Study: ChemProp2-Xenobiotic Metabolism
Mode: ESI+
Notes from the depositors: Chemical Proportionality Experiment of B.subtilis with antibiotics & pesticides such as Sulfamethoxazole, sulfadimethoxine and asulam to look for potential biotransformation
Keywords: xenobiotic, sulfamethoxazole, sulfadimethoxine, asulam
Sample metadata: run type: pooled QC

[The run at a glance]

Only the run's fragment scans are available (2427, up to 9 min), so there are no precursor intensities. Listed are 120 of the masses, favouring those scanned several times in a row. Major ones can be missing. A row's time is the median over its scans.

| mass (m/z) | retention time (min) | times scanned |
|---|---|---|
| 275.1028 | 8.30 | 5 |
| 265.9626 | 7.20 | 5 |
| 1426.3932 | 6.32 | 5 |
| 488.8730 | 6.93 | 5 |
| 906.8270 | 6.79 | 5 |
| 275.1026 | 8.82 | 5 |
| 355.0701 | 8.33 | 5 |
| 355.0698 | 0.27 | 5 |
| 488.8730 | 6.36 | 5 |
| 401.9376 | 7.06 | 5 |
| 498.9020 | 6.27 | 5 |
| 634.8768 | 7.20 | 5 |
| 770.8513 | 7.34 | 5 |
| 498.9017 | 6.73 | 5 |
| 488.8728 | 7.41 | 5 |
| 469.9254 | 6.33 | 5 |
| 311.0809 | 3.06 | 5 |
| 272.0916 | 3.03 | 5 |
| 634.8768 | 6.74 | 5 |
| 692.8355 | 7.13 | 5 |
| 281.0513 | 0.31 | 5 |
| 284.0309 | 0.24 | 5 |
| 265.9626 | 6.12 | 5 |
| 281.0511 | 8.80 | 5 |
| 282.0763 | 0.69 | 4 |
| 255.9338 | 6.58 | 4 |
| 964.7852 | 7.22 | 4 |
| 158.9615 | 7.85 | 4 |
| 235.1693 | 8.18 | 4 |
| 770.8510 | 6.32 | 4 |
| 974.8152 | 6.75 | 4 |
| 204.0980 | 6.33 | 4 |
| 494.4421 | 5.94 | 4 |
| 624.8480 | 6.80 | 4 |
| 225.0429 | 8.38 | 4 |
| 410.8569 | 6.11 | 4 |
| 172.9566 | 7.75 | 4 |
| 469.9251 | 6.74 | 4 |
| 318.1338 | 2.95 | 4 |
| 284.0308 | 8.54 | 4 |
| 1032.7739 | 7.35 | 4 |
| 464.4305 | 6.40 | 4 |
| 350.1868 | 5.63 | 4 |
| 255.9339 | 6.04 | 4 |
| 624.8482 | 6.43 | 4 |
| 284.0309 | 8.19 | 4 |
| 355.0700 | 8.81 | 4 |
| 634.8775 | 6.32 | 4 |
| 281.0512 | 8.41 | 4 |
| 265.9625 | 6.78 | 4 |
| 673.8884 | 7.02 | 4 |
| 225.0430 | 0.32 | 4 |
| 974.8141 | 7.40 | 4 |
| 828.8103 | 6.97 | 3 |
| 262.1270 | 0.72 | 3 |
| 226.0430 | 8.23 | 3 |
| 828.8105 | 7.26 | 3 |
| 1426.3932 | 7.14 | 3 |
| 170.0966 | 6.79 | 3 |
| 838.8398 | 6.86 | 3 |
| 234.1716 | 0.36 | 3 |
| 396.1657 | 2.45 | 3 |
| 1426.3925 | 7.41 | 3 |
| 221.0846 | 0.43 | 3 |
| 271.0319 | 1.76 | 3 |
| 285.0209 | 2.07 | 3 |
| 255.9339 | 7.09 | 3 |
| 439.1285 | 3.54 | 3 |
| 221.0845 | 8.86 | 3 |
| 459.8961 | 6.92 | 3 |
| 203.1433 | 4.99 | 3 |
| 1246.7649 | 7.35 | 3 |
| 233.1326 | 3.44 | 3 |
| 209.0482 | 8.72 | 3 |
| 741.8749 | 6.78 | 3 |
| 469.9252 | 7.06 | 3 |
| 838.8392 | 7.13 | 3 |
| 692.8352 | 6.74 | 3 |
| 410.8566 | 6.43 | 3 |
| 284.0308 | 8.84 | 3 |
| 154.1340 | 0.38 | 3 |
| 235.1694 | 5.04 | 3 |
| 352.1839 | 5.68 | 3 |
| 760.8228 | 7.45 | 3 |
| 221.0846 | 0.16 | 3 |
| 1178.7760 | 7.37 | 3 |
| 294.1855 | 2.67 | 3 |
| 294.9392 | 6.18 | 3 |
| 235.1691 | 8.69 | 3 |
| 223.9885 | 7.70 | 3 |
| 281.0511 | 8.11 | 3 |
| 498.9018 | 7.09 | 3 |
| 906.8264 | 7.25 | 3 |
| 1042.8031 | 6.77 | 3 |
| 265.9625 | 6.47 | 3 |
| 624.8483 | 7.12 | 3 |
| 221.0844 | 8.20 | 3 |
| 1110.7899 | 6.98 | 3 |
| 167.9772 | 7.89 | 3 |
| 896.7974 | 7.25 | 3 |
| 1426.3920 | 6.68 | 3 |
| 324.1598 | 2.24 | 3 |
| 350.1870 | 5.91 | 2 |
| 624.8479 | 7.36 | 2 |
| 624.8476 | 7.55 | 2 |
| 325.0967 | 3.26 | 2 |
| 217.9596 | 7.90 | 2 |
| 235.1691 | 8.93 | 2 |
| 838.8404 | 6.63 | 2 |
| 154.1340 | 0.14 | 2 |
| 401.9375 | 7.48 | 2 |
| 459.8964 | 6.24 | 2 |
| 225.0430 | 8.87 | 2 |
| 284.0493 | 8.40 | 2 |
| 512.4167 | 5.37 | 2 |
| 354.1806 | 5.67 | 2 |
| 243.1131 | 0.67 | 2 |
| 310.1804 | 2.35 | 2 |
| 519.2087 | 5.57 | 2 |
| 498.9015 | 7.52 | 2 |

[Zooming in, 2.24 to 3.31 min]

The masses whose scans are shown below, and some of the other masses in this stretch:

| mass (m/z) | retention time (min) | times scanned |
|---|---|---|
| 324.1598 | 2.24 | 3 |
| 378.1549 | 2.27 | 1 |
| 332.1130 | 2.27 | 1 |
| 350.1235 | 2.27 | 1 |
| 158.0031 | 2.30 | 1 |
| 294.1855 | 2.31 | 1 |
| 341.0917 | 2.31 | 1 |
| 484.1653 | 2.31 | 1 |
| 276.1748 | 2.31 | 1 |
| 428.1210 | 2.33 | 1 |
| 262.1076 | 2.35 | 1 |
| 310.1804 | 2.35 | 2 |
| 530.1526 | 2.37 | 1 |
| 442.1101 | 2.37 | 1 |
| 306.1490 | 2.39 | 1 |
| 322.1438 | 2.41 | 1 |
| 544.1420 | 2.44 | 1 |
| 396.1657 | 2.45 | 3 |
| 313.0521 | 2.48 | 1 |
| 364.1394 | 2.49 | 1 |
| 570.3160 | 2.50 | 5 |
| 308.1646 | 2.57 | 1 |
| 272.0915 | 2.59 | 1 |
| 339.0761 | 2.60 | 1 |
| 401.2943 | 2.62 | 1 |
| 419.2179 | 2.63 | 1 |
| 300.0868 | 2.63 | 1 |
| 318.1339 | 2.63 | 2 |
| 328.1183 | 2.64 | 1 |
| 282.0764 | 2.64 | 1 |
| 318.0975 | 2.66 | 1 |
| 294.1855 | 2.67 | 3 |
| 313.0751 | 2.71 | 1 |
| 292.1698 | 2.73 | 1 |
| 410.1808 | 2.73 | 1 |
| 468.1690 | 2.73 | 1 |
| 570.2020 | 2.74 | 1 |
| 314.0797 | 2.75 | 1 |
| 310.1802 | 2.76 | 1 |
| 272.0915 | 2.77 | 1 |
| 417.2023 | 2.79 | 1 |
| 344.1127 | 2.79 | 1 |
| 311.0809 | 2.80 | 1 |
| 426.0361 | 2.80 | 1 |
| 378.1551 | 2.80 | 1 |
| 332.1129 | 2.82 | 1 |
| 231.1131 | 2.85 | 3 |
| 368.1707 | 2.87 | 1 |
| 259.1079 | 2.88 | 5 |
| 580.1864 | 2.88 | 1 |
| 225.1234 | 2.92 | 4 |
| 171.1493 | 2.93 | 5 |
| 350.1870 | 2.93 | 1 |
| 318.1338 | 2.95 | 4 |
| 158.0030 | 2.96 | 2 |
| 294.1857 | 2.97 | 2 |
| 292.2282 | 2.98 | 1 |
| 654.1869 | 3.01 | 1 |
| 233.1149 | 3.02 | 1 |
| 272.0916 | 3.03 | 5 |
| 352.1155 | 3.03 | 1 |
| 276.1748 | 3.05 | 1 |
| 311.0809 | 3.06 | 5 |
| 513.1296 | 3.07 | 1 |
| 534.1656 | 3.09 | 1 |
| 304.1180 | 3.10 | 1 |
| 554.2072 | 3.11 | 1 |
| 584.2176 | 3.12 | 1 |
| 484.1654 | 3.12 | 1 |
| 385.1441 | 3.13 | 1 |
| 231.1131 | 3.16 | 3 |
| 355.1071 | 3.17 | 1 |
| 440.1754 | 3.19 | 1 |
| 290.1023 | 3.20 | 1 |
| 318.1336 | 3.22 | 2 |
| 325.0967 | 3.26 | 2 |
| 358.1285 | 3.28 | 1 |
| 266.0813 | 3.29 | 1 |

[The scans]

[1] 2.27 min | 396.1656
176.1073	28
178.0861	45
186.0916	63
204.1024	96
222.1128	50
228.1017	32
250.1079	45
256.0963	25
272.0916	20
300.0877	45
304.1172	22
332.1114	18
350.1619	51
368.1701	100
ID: Ion C19H26NO8+, likely [M+H]+ of C19H25NO8; structure open. Estimated probability 0.87.
Peak formulas, by exact mass:
- 368.1701 C18H26NO7+ (loss of CO)
- 300.0877 C16H14NO5+
- 250.1079 C13H16NO4+
- 228.1017 C14H14NO2+
- 222.1128 C12H16NO3+
- 204.1024 C12H14NO2+
- 186.0916 C12H12NO+
- 178.0861 C10H12NO2+
- 176.1073 C11H14NO+

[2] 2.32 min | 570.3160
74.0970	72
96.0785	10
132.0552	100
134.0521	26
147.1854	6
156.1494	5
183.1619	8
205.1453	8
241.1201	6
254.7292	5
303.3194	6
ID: Fragments with one fitting formula: 156.1494 C8H18N3+, 74.0970 C4H12N+.

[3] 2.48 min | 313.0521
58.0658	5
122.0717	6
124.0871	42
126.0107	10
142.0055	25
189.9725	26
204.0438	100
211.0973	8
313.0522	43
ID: Composition C12H14ClN4O2S+; not identified further.

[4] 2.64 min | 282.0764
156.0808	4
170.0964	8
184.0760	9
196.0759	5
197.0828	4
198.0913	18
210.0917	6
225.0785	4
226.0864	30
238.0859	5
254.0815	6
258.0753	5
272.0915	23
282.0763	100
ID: Mass differences fit CO to 254.0815, CO2 to 238.0859, C3H2O3 to 196.0759. Fragments with one fitting formula: 156.0808 C11H10N+.

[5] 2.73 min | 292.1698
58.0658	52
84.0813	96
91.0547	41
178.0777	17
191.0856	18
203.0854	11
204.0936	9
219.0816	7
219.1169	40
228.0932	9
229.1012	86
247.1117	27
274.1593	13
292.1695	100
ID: Ion C20H22NO+, likely [M+H]+ of C20H21NO; structure open. Estimated probability 0.92. Class: Dibenzocycloheptenes.
Peak formulas, by exact mass:
- 292.1695 precursor
- 274.1593 C20H20N+ (loss of H2O)
- 247.1117 C18H15O+ (loss of C2H7N)
- 229.1012 C18H13+
- 219.1169 C17H15+ (loss of C3H7NO)
- 219.0816 C16H11O+ (loss of C4H11N)
- 203.0854 C16H11+ (loss of C4H11NO)
- 191.0856 C15H11+
- 178.0777 C14H10+•
- 91.0547 C7H7+
- 84.0813 C5H10N+
- 58.0658 C3H8N+
Candidates for C20H21NO [M+H]+, with the chance of each:
- CN(C)CCC=C1c2ccccc2C2OC2c2ccccc21: 0.24
- CN(C)CCC=C1c2ccccc2CC(=O)c2ccccc21 (in silico): 0.14
- other: 0.62

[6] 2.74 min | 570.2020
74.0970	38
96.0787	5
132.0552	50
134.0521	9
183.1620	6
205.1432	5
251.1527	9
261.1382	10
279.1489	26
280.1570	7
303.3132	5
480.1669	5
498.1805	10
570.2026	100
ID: Fragments with one fitting formula: 74.0970 C4H12N+. Formula candidates: C31H34NNaO6P+ 0.09.

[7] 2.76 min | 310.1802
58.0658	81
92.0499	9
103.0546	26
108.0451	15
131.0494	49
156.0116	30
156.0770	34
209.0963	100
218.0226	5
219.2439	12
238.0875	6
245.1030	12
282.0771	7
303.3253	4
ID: Composition C20H24NO2+; not identified further. Another ion of the same compound would help confirm this. Estimated probability 0.94.
Peak formulas, by exact mass:
- 238.0875 C15H12NO2+ (loss of C5H12)
- 209.0963 C15H13O+
- 131.0494 C9H7O+
- 108.0451 C6H6NO+
- 103.0546 C8H7+
- 92.0499 C6H6N+
- 58.0658 C3H8N+

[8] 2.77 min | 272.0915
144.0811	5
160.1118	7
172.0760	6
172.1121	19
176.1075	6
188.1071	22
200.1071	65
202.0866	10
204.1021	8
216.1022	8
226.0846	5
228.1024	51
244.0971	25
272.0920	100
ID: Composition C15H14NO4+; not identified further. Estimated probability 0.99.
Peak formulas, by exact mass:
- 272.0920 precursor
- 244.0971 C14H14NO3+ (loss of CO)
- 228.1024 C14H14NO2+ (loss of CO2)
- 216.1022 C13H14NO2+ (loss of C2O2)
- 202.0866 C12H12NO2+ (loss of C3H2O2)
- 200.1071 C13H14NO+ (loss of C2O3)
- 188.1071 C12H14NO+ (loss of C3O3)
- 172.1121 C12H14N+ (loss of C3O4)
- 172.0760 C11H10NO+
- 144.0811 C10H10N+

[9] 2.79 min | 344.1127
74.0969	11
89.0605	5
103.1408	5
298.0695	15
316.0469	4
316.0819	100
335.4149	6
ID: Ion C18H18NO6+, likely [M+H]+ of C18H17NO6; structure open. Estimated probability 0.74.
Peak formulas, by exact mass:
- 316.0819 C16H14NO6+ (loss of C2H4)
- 89.0605 C4H9O2+

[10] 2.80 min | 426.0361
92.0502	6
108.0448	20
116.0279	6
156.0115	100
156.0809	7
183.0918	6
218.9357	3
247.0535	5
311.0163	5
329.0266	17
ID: Ion C15H16N5O4S3+, likely [M+H]+ of C15H15N5O4S3; structure open. Estimated probability 1.00. Class: Benzene and substituted derivatives.
Peak formulas, by exact mass:
- 311.0163 C12H11N2O4S2+
- 247.0535 C12H11N2O2S+
- 156.0809 C11H10N+
- 156.0115 C6H6NO2S+
- 116.0279 C3H6N3S+
- 108.0448 C6H6NO+
- 92.0502 C6H6N+
Candidates for C15H15N5O4S3 [M+H]+, with the chance of each:
- Cc1nnc(NS(=O)(=O)c2ccc(NS(=O)(=O)c3ccc(N)cc3)cc2)s1 (in silico): 0.22
- other: 0.78

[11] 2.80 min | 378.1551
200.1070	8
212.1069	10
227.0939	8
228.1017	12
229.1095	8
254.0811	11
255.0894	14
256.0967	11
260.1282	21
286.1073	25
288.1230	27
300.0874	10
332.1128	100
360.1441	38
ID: Ion C19H24NO7+, likely [M+H]+ of C19H23NO7; structure open. Estimated probability 0.89.
Peak formulas, by exact mass:
- 360.1441 C19H22NO6+ (loss of H2O)
- 332.1128 C17H18NO6+ (loss of C2H6O)
- 300.0874 C16H14NO5+
- 288.1230 C16H18NO4+ (loss of C3H6O3)
- 286.1073 C16H16NO4+ (loss of C3H8O3)
- 260.1282 C15H18NO3+
- 256.0967 C15H14NO3+
- 255.0894 C15H13NO3+•
- 228.1017 C14H14NO2+
- 212.1069 C14H14NO+
- 200.1070 C13H14NO+

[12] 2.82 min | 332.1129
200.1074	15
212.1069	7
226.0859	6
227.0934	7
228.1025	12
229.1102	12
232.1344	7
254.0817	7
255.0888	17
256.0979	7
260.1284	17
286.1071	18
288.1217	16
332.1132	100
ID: Composition C17H18NO6+; not identified further. Estimated probability 0.99.
Peak formulas, by exact mass:
- 332.1132 precursor
- 286.1071 C16H16NO4+ (loss of CH2O2)
- 260.1284 C15H18NO3+ (loss of C2O3)
- 256.0979 C15H14NO3+ (loss of C2H4O3)
- 255.0888 C15H13NO3+•
- 254.0817 C15H12NO3+ (loss of C2H6O3)
- 232.1344 C14H18NO2+ (loss of C3O4)
- 229.1102 C14H15NO2+•
- 228.1025 C14H14NO2+
- 226.0859 C14H12NO2+
- 212.1069 C14H14NO+
- 200.1074 C13H14NO+

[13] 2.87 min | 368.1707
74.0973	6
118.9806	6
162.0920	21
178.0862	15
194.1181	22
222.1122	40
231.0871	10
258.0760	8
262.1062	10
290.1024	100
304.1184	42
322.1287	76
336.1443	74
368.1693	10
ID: Composition C18H26NO7+; not identified further. Estimated probability 0.96.
Peak formulas, by exact mass:
- 368.1693 precursor
- 336.1443 C17H22NO6+ (loss of CH4O)
- 322.1287 C16H20NO6+ (loss of C2H6O)
- 304.1184 C16H18NO5+
- 290.1024 C15H16NO5+
- 231.0871 C10H15O6+
- 222.1122 C12H16NO3+
- 194.1181 C11H16NO2+
- 178.0862 C10H12NO2+
- 162.0920 C10H12NO+
- 74.0973 C4H12N+

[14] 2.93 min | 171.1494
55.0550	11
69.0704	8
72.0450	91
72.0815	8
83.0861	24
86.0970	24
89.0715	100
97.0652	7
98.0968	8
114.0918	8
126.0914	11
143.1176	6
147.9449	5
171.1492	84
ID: Ion C9H19N2O+, likely [M+H]+ of C9H18N2O; structure open. Estimated probability 0.94.
Peak formulas, by exact mass:
- 171.1492 precursor
- 143.1176 C7H15N2O+ (loss of C2H4)
- 126.0914 C7H12NO+ (loss of C2H7N)
- 114.0918 C6H12NO+ (loss of C3H7N)
- 98.0968 C6H12N+ (loss of C3H7NO)
- 97.0652 C6H9O+ (loss of C3H10N2)
- 89.0715 C3H9N2O+ (loss of C6H10)
- 86.0970 C5H12N+ (loss of C4H7NO)
- 83.0861 C6H11+ (loss of C3H8N2O)
- 72.0815 C4H10N+ (loss of C5H9NO)
- 72.0450 C3H6NO+ (loss of C6H13N)
- 69.0704 C5H9+
- 55.0550 C4H7+
Candidates for C9H18N2O [M+H]+, with the chance of each:
- 3-Cyclohexyl-1,1-dimethylurea, CN(C)C(=O)NC1CCCCC1: 0.24
- other: 0.76

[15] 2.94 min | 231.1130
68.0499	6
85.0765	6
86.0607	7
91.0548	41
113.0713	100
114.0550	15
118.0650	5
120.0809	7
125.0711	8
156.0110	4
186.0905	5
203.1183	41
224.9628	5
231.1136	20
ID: Ion C13H15N2O2+, likely [M+H]+ of C13H14N2O2; structure open. Estimated probability 0.71.
Peak formulas, by exact mass:
- 231.1136 precursor
- 203.1183 C12H15N2O+ (loss of CO)
- 125.0711 C6H9N2O+
- 120.0809 C8H10N+
- 118.0650 C8H8N+
- 114.0550 C5H8NO2+
- 113.0713 C5H9N2O+
- 91.0548 C7H7+
- 86.0607 C4H8NO+
- 85.0765 C4H9N2+
- 68.0499 C4H6N+

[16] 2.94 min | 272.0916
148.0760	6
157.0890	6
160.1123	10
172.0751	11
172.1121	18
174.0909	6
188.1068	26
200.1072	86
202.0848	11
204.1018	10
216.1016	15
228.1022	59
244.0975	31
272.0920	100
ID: Composition C15H14NO4+; not identified further. Estimated probability 0.99.
Peak formulas, by exact mass:
- 272.0920 precursor
- 244.0975 C14H14NO3+ (loss of CO)
- 228.1022 C14H14NO2+ (loss of CO2)
- 216.1016 C13H14NO2+ (loss of C2O2)
- 200.1072 C13H14NO+ (loss of C2O3)
- 188.1068 C12H14NO+ (loss of C3O3)
- 174.0909 C11H12NO+ (loss of C4H2O3)
- 172.1121 C12H14N+ (loss of C3O4)
- 172.0751 C11H10NO+
- 148.0760 C9H10NO+

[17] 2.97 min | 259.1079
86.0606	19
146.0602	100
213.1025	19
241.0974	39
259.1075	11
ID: Composition C14H15N2O3+; not identified further. Estimated probability 1.00.
Peak formulas, by exact mass:
- 259.1075 precursor
- 241.0974 C14H13N2O2+ (loss of H2O)
- 213.1025 C13H13N2O+ (loss of CH2O2)
- 146.0602 C9H8NO+
- 86.0606 C4H8NO+
Candidates for C14H14N2O3 [M+H]+, with the chance of each:
- O=C1C(=Cc2ccccc2)NC(=O)C2(O)CCCN12: 0.14
- O=C1CCCN1C(=O)Cc1c[nH]c2ccc(O)cc12 (in silico): 0.05
- other: 0.81

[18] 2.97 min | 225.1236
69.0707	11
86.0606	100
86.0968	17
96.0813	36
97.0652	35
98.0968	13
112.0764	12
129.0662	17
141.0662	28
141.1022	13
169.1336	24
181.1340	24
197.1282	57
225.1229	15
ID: Composition C11H17N2O3+; not identified further. Estimated probability 1.00.
Peak formulas, by exact mass:
- 225.1229 precursor
- 197.1282 C10H17N2O2+ (loss of CO)
- 181.1340 C10H17N2O+ (loss of CO2)
- 169.1336 C9H17N2O+ (loss of C2O2)
- 141.1022 C7H13N2O+ (loss of C4H4O2)
- 141.0662 C6H9N2O2+ (loss of C5H8O)
- 129.0662 C5H9N2O2+ (loss of C6H8O)
- 112.0764 C6H10NO+
- 98.0968 C6H12N+
- 97.0652 C6H9O+
- 96.0813 C6H10N+
- 86.0968 C5H12N+
- 86.0606 C4H8NO+
- 69.0707 C5H9+

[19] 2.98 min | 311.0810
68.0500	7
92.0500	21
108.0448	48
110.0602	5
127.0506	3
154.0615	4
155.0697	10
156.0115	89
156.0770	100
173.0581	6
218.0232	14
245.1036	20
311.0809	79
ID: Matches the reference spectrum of Sulfadimethoxine. Formula C12H14N4O4S, ion [M+H]+, structure COc1cc(NS(=O)(=O)c2ccc(N)cc2)nc(OC)n1. Alternative with the same formula: Sulfadoxine (COc1ncnc(NS(=O)(=O)c2ccc(N)cc2)c1OC). Compound class: Benzenoids > Benzene and substituted derivatives.
Peak formulas, by exact mass:
- 311.0809 precursor
- 245.1036 C12H13N4O2+ (loss of H2O2S)
- 218.0232 C6H8N3O4S+ (loss of C6H7N)
- 156.0770 C6H10N3O2+
- 156.0115 C6H6NO2S+
- 154.0615 C6H8N3O2+
- 127.0506 C5H7N2O2+
- 110.0602 C6H8NO+
- 108.0448 C6H6NO+
- 92.0500 C6H6N+

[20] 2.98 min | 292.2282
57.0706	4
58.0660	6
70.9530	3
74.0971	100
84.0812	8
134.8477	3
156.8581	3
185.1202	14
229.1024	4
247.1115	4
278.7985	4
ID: Composition C18H30NO2+; not identified further. This scan alone may not settle the call. Estimated probability 0.96.
Peak formulas, by exact mass:
- 84.0812 C5H10N+
- 74.0971 C4H12N+
- 58.0660 C3H8N+

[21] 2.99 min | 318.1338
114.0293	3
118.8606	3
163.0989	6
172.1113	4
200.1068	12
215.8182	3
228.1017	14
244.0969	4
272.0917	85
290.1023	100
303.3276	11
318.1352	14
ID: Ion C17H20NO5+, likely [M+H]+ of C17H19NO5; structure open. Estimated probability 0.86.
Peak formulas, by exact mass:
- 318.1352 precursor
- 290.1023 C15H16NO5+ (loss of C2H4)
- 272.0917 C15H14NO4+ (loss of C2H6O)
- 244.0969 C14H14NO3+ (loss of C3H6O2)
- 228.1017 C14H14NO2+ (loss of C3H6O3)
- 200.1068 C13H14NO+

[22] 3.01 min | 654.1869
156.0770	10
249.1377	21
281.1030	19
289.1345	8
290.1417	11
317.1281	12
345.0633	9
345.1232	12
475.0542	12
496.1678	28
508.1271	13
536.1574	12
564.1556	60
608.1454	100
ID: Mass differences fit C2H6O to 608.1454. Fragments with one fitting formula: 156.0770 C6H10N3O2+.

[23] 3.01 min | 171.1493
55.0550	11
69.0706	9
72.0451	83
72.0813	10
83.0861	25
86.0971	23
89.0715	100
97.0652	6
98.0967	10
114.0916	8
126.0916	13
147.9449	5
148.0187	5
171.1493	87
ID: Ion C9H19N2O+, likely [M+H]+ of C9H18N2O; structure open. Estimated probability 0.94.
Peak formulas, by exact mass:
- 171.1493 precursor
- 126.0916 C7H12NO+ (loss of C2H7N)
- 114.0916 C6H12NO+ (loss of C3H7N)
- 98.0967 C6H12N+ (loss of C3H7NO)
- 97.0652 C6H9O+ (loss of C3H10N2)
- 89.0715 C3H9N2O+ (loss of C6H10)
- 86.0971 C5H12N+ (loss of C4H7NO)
- 83.0861 C6H11+ (loss of C3H8N2O)
- 72.0813 C4H10N+ (loss of C5H9NO)
- 72.0451 C3H6NO+ (loss of C6H13N)
- 69.0706 C5H9+
- 55.0550 C4H7+
Candidates for C9H18N2O [M+H]+, with the chance of each:
- 3-Cyclohexyl-1,1-dimethylurea, CN(C)C(=O)NC1CCCCC1: 0.24
- other: 0.76

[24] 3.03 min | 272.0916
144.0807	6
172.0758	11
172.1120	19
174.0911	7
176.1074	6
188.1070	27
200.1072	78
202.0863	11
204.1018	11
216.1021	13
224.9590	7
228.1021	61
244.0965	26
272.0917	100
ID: Composition C15H14NO4+; not identified further. Estimated probability 0.99.
Peak formulas, by exact mass:
- 272.0917 precursor
- 244.0965 C14H14NO3+ (loss of CO)
- 228.1021 C14H14NO2+ (loss of CO2)
- 216.1021 C13H14NO2+ (loss of C2O2)
- 202.0863 C12H12NO2+ (loss of C3H2O2)
- 200.1072 C13H14NO+ (loss of C2O3)
- 188.1070 C12H14NO+ (loss of C3O3)
- 174.0911 C11H12NO+ (loss of C4H2O3)
- 172.1120 C12H14N+ (loss of C3O4)
- 172.0758 C11H10NO+
- 144.0807 C10H10N+

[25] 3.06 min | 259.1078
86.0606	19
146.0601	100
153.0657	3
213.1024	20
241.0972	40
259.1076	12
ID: Composition C14H15N2O3+; not identified further. Estimated probability 1.00.
Peak formulas, by exact mass:
- 259.1076 precursor
- 241.0972 C14H13N2O2+ (loss of H2O)
- 213.1024 C13H13N2O+ (loss of CH2O2)
- 146.0601 C9H8NO+
- 86.0606 C4H8NO+
Candidates for C14H14N2O3 [M+H]+, with the chance of each:
- O=C1C(=Cc2ccccc2)NC(=O)C2(O)CCCN12: 0.14
- O=C1CCCN1C(=O)Cc1c[nH]c2ccc(O)cc12 (in silico): 0.05
- other: 0.81

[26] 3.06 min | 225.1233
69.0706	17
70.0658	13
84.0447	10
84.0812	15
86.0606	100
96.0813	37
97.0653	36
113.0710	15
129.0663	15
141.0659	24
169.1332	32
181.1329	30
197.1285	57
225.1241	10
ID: Composition C11H17N2O3+; not identified further. Estimated probability 1.00.
Peak formulas, by exact mass:
- 225.1241 precursor
- 197.1285 C10H17N2O2+ (loss of CO)
- 169.1332 C9H17N2O+ (loss of C2O2)
- 141.0659 C6H9N2O2+ (loss of C5H8O)
- 129.0663 C5H9N2O2+ (loss of C6H8O)
- 113.0710 C5H9N2O+
- 97.0653 C6H9O+
- 96.0813 C6H10N+
- 86.0606 C4H8NO+
- 84.0812 C5H10N+
- 84.0447 C4H6NO+
- 70.0658 C4H8N+
- 69.0706 C5H9+

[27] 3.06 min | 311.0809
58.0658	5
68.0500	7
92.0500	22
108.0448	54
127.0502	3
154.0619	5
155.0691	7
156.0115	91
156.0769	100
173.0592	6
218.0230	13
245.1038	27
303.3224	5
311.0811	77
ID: Neutral formula C12H14N4O4S ([M+H]+); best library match Sulfadimethoxine, SMILES COc1cc(NS(=O)(=O)c2ccc(N)cc2)nc(OC)n1. The isomer Sulfadoxine (COc1ncnc(NS(=O)(=O)c2ccc(N)cc2)c1OC) fits about as well. Belongs to Benzenoids / Benzene and substituted derivatives.
Peak formulas, by exact mass:
- 311.0811 precursor
- 245.1038 C12H13N4O2+ (loss of H2O2S)
- 218.0230 C6H8N3O4S+ (loss of C6H7N)
- 156.0769 C6H10N3O2+
- 156.0115 C6H6NO2S+
- 154.0619 C6H8N3O2+
- 127.0502 C5H7N2O2+
- 108.0448 C6H6NO+
- 92.0500 C6H6N+
- 68.0500 C4H6N+

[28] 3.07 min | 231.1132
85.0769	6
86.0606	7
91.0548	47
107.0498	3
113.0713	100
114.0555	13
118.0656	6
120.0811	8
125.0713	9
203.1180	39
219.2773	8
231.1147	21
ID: Ion C13H15N2O2+, likely [M+H]+ of C13H14N2O2; structure open. Estimated probability 0.71.
Peak formulas, by exact mass:
- 231.1147 precursor
- 203.1180 C12H15N2O+ (loss of CO)
- 125.0713 C6H9N2O+
- 120.0811 C8H10N+
- 118.0656 C8H8N+
- 114.0555 C5H8NO2+
- 113.0713 C5H9N2O+
- 91.0548 C7H7+
- 86.0606 C4H8NO+
- 85.0769 C4H9N2+

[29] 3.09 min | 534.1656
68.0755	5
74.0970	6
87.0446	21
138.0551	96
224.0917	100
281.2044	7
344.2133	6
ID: Fragments with one fitting formula: 138.0551 C7H8NO2+, 87.0446 C4H7O2+, 74.0970 C4H12N+. Formula candidates: C28H30ClNNaO6+ 0.10.

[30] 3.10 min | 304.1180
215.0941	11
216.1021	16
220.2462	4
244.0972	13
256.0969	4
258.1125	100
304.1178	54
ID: Ion C16H18NO5+, likely [M+H]+ of C16H17NO5; structure open. Estimated probability 0.89.
Peak formulas, by exact mass:
- 304.1178 precursor
- 258.1125 C15H16NO3+ (loss of CH2O2)
- 244.0972 C14H14NO3+ (loss of C2H4O2)
- 216.1021 C13H14NO2+ (loss of C3H4O3)
- 215.0941 C13H13NO2+•

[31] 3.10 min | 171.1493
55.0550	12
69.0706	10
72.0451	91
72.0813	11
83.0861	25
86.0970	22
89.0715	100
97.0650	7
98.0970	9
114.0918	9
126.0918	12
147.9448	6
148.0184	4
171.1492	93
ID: Ion C9H19N2O+, likely [M+H]+ of C9H18N2O; structure open. Estimated probability 0.94.
Peak formulas, by exact mass:
- 171.1492 precursor
- 126.0918 C7H12NO+ (loss of C2H7N)
- 114.0918 C6H12NO+ (loss of C3H7N)
- 98.0970 C6H12N+ (loss of C3H7NO)
- 97.0650 C6H9O+ (loss of C3H10N2)
- 89.0715 C3H9N2O+ (loss of C6H10)
- 86.0970 C5H12N+ (loss of C4H7NO)
- 83.0861 C6H11+ (loss of C3H8N2O)
- 72.0813 C4H10N+ (loss of C5H9NO)
- 72.0451 C3H6NO+ (loss of C6H13N)
- 69.0706 C5H9+
- 55.0550 C4H7+
Candidates for C9H18N2O [M+H]+, with the chance of each:
- 3-Cyclohexyl-1,1-dimethylurea, CN(C)C(=O)NC1CCCCC1: 0.24
- other: 0.76

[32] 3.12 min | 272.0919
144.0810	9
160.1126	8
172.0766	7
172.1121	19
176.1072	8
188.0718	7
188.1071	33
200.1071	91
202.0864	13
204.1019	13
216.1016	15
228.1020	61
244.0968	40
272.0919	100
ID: Composition C15H14NO4+; not identified further. Estimated probability 0.99.
Peak formulas, by exact mass:
- 272.0919 precursor
- 244.0968 C14H14NO3+ (loss of CO)
- 228.1020 C14H14NO2+ (loss of CO2)
- 216.1016 C13H14NO2+ (loss of C2O2)
- 202.0864 C12H12NO2+ (loss of C3H2O2)
- 200.1071 C13H14NO+ (loss of C2O3)
- 188.1071 C12H14NO+ (loss of C3O3)
- 188.0718 C11H10NO2+ (loss of C4H4O2)
- 172.1121 C12H14N+ (loss of C3O4)
- 172.0766 C11H10NO+
- 144.0810 C10H10N+

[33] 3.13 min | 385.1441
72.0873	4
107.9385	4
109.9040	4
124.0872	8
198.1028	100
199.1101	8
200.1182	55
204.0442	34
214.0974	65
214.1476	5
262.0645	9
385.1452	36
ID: Ion C18H21N6O2S+, likely [M+H]+ of C18H20N6O2S; structure open. Estimated probability 0.98. Class: Benzene and substituted derivatives.
Peak formulas, by exact mass:
- 385.1452 precursor
- 262.0645 C12H12N3O2S+
- 214.0974 C12H12N3O+
- 200.1182 C12H14N3+
- 124.0872 C6H10N3+
Candidates for C18H20N6O2S [M+H]+, with the chance of each:
- Cc1cc(C)nc(Nc2ccc(S(=O)(=O)Nc3nc(C)cc(C)n3)cc2)n1 (in silico): 0.23
- other: 0.77

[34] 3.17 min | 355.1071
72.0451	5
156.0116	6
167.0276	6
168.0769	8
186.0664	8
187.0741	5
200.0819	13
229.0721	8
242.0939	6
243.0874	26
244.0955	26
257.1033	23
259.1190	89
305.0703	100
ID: Ion C14H19N4O5S+, likely [M+H]+ of C14H18N4O5S; structure open. Estimated probability 0.95.
Peak formulas, by exact mass:
- 305.0703 C13H13N4O3S+
- 259.1190 C13H15N4O2+ (loss of CH4O3S)
- 257.1033 C13H13N4O2+
- 244.0955 C12H12N4O2+•
- 243.0874 C12H11N4O2+
- 242.0939 C13H12N3O2+
- 229.0721 C11H9N4O2+
- 200.0819 C11H10N3O+
- 186.0664 C10H8N3O+
- 168.0769 C7H10N3O2+
- 167.0276 C7H7N2OS+
- 156.0116 C6H6NO2S+
- 72.0451 C3H6NO+

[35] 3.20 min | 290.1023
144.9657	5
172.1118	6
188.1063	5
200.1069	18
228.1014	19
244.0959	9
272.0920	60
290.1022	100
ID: Ion C15H16NO5+, likely [M+H]+ of C15H15NO5; structure open. Estimated probability 0.84.
Peak formulas, by exact mass:
- 290.1022 precursor
- 272.0920 C15H14NO4+ (loss of H2O)
- 228.1014 C14H14NO2+ (loss of CH2O3)
- 200.1069 C13H14NO+ (loss of C2H2O4)
- 172.1118 C12H14N+

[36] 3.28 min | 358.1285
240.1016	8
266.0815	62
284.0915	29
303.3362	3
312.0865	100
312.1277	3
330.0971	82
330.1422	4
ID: Ion C19H20NO6+, likely [M+H]+ of C19H19NO6; structure open. Estimated probability 0.86.
Peak formulas, by exact mass:
- 330.0971 C17H16NO6+ (loss of C2H4)
- 312.0865 C17H14NO5+ (loss of C2H6O)
- 284.0915 C16H14NO4+ (loss of C3H6O2)
- 266.0815 C16H12NO3+ (loss of C3H8O3)
- 240.1016 C15H14NO2+
Candidates for C19H19NO6 [M+H]+, with the chance of each:
- CCOC(=O)c1cn2c(cc1=O)-c1cc3c(cc1CC2)OCC(O)CO3: 0.10
- other: 0.90

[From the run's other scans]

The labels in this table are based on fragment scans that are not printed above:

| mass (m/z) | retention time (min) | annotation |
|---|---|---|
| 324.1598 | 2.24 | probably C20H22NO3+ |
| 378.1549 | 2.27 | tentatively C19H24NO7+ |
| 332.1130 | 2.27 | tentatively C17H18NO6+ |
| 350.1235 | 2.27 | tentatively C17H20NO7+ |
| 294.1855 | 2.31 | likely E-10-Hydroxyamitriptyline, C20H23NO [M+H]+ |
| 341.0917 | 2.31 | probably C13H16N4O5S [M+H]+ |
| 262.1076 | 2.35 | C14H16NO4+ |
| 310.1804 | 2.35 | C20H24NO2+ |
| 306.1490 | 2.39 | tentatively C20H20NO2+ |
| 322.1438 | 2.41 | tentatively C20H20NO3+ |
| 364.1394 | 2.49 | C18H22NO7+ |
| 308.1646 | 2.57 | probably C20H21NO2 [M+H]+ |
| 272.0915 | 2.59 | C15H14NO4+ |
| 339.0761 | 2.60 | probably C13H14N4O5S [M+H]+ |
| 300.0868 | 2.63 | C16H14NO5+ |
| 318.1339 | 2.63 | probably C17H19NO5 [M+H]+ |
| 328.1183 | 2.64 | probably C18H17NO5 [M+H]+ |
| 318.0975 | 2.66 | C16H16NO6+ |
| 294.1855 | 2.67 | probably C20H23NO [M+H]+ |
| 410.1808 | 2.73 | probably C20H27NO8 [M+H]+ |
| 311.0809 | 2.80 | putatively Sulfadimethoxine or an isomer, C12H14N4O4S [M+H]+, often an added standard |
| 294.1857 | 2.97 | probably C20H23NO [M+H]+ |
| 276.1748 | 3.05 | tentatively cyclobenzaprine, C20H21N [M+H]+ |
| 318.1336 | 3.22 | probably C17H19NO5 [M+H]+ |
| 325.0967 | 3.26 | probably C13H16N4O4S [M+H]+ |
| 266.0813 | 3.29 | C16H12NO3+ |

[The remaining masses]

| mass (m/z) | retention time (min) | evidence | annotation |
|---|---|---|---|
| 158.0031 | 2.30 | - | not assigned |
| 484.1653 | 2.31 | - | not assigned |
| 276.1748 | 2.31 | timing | probably [M+H-H2O]+ of the molecule that gives 294.1855 (likely E-10-Hydroxyamitriptyline) |
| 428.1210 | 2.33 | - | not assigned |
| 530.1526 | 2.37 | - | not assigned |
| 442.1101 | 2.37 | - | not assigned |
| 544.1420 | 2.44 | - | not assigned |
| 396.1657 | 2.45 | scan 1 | probably C19H25NO8 [M+H]+ |
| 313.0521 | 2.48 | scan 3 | probably C12H14ClN4O2S+ |
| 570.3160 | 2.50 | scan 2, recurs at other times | not assigned (perhaps background, or a peak's tail) |
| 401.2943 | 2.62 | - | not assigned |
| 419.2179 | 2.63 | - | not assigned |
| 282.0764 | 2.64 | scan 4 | not assigned |
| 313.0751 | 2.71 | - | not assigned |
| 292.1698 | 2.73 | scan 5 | probably C20H21NO [M+H]+ |
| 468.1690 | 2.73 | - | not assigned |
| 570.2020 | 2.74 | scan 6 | not assigned |
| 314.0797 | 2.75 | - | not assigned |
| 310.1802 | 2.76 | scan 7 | probably C20H24NO2+ |
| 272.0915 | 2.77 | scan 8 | C15H14NO4+ |
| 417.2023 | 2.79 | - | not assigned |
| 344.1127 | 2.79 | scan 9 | probably C18H17NO6 [M+H]+ |
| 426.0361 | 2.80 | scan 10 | probably C15H15N5O4S3 [M+H]+ |
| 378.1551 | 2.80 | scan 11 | probably C19H23NO7 [M+H]+ |
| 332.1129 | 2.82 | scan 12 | C17H18NO6+ |
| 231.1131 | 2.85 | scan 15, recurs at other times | probably C13H14N2O2 [M+H]+ (perhaps background, or a peak's tail) |
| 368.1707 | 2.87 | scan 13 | C18H26NO7+ |
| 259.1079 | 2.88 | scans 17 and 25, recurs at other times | C14H15N2O3+ (perhaps background, or a peak's tail) |
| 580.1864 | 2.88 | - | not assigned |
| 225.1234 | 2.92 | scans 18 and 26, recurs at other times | C11H17N2O3+ (perhaps background, or a peak's tail) |
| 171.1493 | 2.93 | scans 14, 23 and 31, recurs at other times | probably C9H18N2O [M+H]+ (perhaps background, or a peak's tail) |
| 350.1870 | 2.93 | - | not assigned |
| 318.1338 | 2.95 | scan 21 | probably C17H19NO5 [M+H]+ |
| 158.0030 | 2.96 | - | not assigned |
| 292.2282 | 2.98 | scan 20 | probably C18H30NO2+ |
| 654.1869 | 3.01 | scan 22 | not assigned |
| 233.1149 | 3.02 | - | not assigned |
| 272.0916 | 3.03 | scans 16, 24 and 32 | C15H14NO4+ |
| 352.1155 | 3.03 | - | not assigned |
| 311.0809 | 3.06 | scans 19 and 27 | putatively Sulfadimethoxine or an isomer, C12H14N4O4S [M+H]+, often an added standard |
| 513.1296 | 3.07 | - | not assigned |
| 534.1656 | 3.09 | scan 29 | not assigned |
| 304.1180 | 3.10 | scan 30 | probably C16H17NO5 [M+H]+ |
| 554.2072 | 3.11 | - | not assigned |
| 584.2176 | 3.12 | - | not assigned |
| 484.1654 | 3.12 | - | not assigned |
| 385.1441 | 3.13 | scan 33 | probably C18H20N6O2S [M+H]+ |
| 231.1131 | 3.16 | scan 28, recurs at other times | probably C13H14N2O2 [M+H]+ (perhaps background, or a peak's tail) |
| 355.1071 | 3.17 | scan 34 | probably C14H18N4O5S [M+H]+ |
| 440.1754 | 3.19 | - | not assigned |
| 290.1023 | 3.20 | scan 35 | probably C15H15NO5 [M+H]+ |
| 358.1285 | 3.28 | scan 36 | probably C19H19NO6 [M+H]+ |

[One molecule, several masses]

- At 2.31 min, 2 masses probably come from one molecule, likely E-10-Hydroxyamitriptyline (C20H23NO): 294.1855 [M+H]+ and 276.1748 [M+H-H2O]+.